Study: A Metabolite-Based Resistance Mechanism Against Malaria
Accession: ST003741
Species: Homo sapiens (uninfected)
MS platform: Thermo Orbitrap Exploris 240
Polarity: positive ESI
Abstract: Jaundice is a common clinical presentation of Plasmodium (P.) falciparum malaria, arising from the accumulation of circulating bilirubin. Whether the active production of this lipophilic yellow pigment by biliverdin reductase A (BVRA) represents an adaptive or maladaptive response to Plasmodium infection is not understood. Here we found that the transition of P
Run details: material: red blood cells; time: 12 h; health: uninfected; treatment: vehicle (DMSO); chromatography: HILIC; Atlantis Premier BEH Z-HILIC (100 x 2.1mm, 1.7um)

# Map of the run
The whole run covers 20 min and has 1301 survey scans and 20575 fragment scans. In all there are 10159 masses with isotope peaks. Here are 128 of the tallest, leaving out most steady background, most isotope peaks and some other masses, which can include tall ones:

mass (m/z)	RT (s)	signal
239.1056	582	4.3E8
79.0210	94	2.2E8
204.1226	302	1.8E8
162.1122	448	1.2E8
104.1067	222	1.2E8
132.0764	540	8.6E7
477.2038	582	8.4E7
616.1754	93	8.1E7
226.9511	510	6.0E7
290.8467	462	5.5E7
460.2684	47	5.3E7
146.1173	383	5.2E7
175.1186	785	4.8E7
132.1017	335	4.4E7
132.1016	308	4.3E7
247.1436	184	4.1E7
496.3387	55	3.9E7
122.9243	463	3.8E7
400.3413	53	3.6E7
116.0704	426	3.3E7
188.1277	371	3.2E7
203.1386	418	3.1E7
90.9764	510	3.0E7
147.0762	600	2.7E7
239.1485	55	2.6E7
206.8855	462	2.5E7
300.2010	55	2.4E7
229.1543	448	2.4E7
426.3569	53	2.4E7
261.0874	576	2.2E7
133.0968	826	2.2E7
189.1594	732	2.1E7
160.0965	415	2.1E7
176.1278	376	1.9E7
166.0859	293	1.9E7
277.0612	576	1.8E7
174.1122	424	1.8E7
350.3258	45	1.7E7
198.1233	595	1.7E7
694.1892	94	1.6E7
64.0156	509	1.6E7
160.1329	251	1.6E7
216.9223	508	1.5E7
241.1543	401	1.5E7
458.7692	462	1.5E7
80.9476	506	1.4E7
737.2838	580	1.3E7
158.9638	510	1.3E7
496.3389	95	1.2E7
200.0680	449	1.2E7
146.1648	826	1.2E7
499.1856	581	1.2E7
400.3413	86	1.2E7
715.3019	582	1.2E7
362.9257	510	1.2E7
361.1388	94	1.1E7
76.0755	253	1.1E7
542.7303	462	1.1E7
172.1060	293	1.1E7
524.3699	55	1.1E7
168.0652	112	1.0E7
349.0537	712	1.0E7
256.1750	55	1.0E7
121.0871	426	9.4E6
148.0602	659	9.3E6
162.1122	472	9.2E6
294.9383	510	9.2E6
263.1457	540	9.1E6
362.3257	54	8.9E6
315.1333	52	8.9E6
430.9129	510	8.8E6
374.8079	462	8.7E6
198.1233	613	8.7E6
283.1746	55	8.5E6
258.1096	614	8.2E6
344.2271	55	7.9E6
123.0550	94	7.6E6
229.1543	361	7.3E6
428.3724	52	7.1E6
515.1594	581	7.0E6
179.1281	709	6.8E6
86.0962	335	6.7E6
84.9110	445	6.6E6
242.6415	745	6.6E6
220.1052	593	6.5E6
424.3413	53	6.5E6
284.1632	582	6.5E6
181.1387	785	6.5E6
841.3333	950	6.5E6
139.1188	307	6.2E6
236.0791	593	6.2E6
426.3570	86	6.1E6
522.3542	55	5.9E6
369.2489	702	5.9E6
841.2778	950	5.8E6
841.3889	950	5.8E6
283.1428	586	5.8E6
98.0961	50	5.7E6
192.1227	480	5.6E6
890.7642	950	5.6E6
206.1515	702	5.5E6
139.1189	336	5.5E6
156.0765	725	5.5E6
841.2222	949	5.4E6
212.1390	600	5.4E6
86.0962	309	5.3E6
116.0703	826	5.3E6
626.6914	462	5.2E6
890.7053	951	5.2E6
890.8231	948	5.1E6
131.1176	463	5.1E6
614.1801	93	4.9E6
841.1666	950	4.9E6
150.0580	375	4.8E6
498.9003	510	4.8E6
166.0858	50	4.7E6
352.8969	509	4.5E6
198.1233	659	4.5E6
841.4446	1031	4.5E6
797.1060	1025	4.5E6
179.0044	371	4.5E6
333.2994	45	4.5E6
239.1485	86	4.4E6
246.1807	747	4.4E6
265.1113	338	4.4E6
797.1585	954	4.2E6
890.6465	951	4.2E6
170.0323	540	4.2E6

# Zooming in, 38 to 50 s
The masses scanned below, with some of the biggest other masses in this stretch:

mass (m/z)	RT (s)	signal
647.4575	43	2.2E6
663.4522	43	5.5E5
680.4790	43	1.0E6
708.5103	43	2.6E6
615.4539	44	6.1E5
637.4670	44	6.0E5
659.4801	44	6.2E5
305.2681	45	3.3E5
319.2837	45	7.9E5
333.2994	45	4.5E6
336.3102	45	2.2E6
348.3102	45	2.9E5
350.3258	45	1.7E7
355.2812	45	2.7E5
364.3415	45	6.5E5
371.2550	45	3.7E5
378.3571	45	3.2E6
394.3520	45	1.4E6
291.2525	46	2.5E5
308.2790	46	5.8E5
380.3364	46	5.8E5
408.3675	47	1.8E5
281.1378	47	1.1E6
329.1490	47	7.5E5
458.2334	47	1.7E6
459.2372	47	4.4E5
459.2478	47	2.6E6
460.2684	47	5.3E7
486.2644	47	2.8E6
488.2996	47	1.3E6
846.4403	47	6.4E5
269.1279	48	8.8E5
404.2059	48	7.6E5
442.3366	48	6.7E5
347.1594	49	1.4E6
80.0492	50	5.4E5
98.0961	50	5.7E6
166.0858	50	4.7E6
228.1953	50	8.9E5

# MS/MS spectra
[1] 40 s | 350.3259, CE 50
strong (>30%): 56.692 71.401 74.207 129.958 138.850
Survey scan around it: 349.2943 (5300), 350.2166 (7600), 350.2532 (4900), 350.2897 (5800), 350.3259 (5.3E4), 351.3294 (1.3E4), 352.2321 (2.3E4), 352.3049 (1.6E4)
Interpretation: The ion is C19H44NO4+. Another ion of the same compound would help confirm this. Much of the strong signal is not assigned to this ion.

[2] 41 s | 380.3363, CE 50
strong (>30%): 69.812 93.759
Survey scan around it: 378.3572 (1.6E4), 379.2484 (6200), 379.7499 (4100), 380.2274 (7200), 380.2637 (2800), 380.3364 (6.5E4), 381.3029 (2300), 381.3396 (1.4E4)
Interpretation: Ion formula probably C20H46NO5+. A better scan would help confirm this. Much of the strong signal is not assigned to this ion.

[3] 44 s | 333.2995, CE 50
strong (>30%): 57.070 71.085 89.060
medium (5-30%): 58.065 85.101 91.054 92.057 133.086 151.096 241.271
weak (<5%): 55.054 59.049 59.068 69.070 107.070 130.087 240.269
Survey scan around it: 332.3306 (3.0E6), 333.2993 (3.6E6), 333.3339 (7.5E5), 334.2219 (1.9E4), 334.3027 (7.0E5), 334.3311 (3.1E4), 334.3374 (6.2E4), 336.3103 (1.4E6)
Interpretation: Tentatively 2-[2-(2-tridecoxyethoxy)ethoxy]ethanol, CCCCCCCCCCCCCOCCOCCOCCO or a related isomer (C19H40O4, [M+H]+). Estimated probability 0.57. Likely class: Organooxygen compounds.
Peak formulas, by exact mass: 57.070: C4H9+; 59.049: C3H7O+; 71.085: C5H11+; 85.101: C6H13+; 91.054: C7H7+; 151.096: C6H15O4+ loss of C13H26

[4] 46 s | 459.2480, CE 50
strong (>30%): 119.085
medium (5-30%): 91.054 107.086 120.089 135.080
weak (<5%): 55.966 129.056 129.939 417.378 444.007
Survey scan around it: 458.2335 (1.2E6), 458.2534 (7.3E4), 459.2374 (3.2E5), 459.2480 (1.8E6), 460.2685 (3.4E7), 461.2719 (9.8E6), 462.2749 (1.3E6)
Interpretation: Tentative formulas, best first: C25H35N2O6+ 0.77. Top candidate: [M+H]+ of C25H34N2O6. If C25H35N2O6+: assigned ions: 135.080 C9H11O+, 119.085 C9H11+, 107.086 C8H11+, 91.054 C7H7+.

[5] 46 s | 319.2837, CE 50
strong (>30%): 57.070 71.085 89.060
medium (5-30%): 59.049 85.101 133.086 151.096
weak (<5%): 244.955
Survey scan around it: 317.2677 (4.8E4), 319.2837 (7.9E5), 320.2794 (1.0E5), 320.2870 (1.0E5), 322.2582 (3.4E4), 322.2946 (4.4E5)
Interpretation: [M+H]+, C18H38O4, CCCCCCCCCCCCOCCOCCOCCO, Triethylene Glycol Monododecyl Ether [level 2] Branching and double-bond position are not determined by this spectrum.
Peak formulas, by exact mass: 57.070: C4H9+; 59.049: C3H7O+; 71.085: C5H11+; 85.101: C6H13+; 151.096: C6H15O4+ loss of C12H24

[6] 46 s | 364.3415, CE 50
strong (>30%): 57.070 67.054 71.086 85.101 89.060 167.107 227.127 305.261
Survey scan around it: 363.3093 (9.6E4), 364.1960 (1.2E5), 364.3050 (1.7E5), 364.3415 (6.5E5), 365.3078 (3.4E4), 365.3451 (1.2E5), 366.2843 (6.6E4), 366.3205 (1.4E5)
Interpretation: Tentatively 2-[2-(2-tetradecoxyethoxy)ethoxy]ethanol, CCCCCCCCCCCCCCOCCOCCOCCO or a related isomer (C20H42O4, [M+NH4]+). Estimated probability 0.62.
Peak formulas, by exact mass: 57.070: C4H9+; 67.054: C5H7+; 71.086: C5H11+; 85.101: C6H13+

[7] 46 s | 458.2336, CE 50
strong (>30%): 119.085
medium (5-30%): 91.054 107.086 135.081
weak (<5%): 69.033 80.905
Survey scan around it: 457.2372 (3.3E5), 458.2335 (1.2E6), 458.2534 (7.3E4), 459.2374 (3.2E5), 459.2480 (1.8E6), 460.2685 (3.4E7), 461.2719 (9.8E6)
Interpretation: By mass alone: 135.081 C9H11O+, 119.085 C9H11+, 107.086 C8H11+, 91.054 C7H7+. Tentative formulas, best first: C17H36N3O11+ 0.10.

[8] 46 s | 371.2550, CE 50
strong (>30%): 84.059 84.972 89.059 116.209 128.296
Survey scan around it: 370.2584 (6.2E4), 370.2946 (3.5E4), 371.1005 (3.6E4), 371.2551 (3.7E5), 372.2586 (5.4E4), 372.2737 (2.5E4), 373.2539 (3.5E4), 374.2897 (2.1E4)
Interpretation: Comes out with scan 3, and the two masses fit one molecule, C19H40O4, as [M+H]+ there and [M+K]+ here. The ion is then C19H40KO4+.

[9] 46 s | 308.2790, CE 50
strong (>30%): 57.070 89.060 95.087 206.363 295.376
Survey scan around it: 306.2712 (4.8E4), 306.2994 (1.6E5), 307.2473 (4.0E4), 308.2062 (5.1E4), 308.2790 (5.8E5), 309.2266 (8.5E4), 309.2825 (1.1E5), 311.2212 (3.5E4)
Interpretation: The ion is C16H38NO4+. Another ion of the same compound would help confirm this. Estimated probability 0.98.
Peak formulas, by exact mass: 57.070: C4H9+

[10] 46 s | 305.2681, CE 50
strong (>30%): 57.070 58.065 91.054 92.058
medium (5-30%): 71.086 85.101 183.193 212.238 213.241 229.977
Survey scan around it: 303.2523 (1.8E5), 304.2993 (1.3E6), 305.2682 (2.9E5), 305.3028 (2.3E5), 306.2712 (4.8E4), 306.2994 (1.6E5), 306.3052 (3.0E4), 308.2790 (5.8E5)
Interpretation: Ion formula probably C17H37O4+. The call may need more than this one scan. Estimated probability 0.81.
Peak formulas, by exact mass: 57.070: C4H9+; 71.086: C5H11+; 85.101: C6H13+; 91.054: C7H7+

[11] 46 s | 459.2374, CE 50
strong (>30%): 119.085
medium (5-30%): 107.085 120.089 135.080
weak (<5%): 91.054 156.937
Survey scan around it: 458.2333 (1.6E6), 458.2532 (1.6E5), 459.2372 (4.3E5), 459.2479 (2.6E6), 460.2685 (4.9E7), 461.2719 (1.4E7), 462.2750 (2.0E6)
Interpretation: Ion formula probably C26H35O7+. Estimated probability 0.89. The spectrum may be mixed.
Peak formulas, by exact mass: 107.085: C8H11+; 119.085: C9H11+; 135.080: C9H11O+

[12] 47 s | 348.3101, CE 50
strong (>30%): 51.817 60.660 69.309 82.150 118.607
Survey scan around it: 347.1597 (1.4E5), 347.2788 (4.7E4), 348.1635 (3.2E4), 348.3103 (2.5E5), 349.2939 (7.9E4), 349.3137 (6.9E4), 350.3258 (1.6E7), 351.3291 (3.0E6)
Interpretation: Ion formula probably C19H42NO4+. A better scan would help confirm this. Much of the strong signal is not assigned to this ion.

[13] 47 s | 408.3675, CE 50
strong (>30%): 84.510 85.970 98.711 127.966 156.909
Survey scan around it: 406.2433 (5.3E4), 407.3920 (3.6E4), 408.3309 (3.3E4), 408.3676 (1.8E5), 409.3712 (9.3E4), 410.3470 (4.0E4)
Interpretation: The ion is C22H50NO5+. A better scan would help confirm this. Much of the strong signal is not assigned to this ion.

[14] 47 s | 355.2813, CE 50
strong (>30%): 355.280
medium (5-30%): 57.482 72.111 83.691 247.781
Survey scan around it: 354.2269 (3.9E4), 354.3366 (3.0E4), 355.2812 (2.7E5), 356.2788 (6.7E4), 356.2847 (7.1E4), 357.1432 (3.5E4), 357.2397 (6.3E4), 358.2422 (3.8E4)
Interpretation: Comes out with scan 3, and the two masses fit one molecule, C19H40O4, as [M+H]+ there and [M+Na]+ here. The ion is then C19H40NaO4+.

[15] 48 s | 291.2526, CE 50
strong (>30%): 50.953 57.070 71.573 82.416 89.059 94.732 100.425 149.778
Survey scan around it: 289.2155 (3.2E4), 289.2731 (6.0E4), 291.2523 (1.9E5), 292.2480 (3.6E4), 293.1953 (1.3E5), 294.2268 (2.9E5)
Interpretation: Likely formula C16H34O4 ([M+H]+, ion C16H35O4+). Much of the strong signal is not assigned to this ion.

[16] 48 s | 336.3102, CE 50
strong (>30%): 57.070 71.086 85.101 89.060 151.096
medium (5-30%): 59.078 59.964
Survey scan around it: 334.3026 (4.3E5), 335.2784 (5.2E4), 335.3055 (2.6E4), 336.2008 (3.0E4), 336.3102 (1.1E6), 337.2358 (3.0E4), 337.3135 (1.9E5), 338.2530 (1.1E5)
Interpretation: Likely Triethylene Glycol Monododecyl Ether, CCCCCCCCCCCCOCCOCCOCCO or a close isomer (C18H38O4, [M+NH4]+). Estimated probability 0.77.
Peak formulas, by exact mass: 57.070: C4H9+; 71.086: C5H11+; 85.101: C6H13+; 151.096: C6H15O4+ loss of C12H27N

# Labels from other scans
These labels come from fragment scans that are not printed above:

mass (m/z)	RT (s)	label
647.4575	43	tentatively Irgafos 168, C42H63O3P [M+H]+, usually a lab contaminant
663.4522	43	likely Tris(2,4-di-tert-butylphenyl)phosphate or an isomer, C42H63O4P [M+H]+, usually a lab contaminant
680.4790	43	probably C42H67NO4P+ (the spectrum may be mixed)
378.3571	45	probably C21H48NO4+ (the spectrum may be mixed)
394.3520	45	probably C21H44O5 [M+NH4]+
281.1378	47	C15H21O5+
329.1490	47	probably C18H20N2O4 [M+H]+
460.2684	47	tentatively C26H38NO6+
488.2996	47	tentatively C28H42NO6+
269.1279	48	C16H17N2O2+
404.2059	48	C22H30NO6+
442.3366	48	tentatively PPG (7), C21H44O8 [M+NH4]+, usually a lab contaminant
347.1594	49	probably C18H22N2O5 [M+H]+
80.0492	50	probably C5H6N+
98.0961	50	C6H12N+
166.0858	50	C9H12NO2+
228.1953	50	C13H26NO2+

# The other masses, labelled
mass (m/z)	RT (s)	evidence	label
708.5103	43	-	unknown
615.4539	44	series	probably an ethoxylated polymer, in a series 44.026 Da apart in neutral mass
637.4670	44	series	probably an ethoxylated polymer, in a series 44.026 Da apart in neutral mass
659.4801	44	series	probably an ethoxylated polymer, in a series 44.026 Da apart in neutral mass
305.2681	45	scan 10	tentatively C17H37O4+
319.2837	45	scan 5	putatively Triethylene Glycol Monododecyl Ether or an isomer, C18H38O4 [M+H]+, usually a lab contaminant
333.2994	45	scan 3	tentatively 2-[2-(2-tridecoxyethoxy)ethoxy]ethanol or an isomer, C19H40O4 [M+H]+, usually a lab contaminant
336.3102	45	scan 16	likely Triethylene Glycol Monododecyl Ether or an isomer, C18H38O4 [M+NH4]+, usually a lab contaminant
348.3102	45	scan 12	tentatively C19H42NO4+ (the spectrum may be mixed)
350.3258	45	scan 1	probably C19H44NO4+ (the spectrum may be mixed)
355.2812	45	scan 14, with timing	probably [M+Na]+ of the molecule that gives 333.2994 (tentatively 2-[2-(2-tridecoxyethoxy)ethoxy]ethanol or an isomer), usually a lab contaminant
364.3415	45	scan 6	tentatively 2-[2-(2-tetradecoxyethoxy)ethoxy]ethanol or an isomer, C20H42O4 [M+NH4]+, usually a lab contaminant
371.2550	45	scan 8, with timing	probably [M+K]+ of the molecule that gives 333.2994 (tentatively 2-[2-(2-tridecoxyethoxy)ethoxy]ethanol or an isomer), usually a lab contaminant
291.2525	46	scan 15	probably C16H34O4 [M+H]+ (the spectrum may be mixed)
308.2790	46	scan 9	probably C16H38NO4+
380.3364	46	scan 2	tentatively C20H46NO5+ (the spectrum may be mixed)
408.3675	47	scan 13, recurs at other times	probably C22H50NO5+ (the spectrum may be mixed) (perhaps background, or a peak's tail)
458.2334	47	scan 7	unknown
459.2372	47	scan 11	tentatively C26H35O7+ (the spectrum may be mixed)
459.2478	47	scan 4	unknown
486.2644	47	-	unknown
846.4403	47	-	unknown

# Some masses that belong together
- At 45 s, 3 masses probably come from one molecule, tentatively 2-[2-(2-tridecoxyethoxy)ethoxy]ethanol or an isomer (C19H40O4), usually a lab contaminant: 333.2994 [M+H]+, 355.2812 [M+Na]+ and 371.2550 [M+K]+.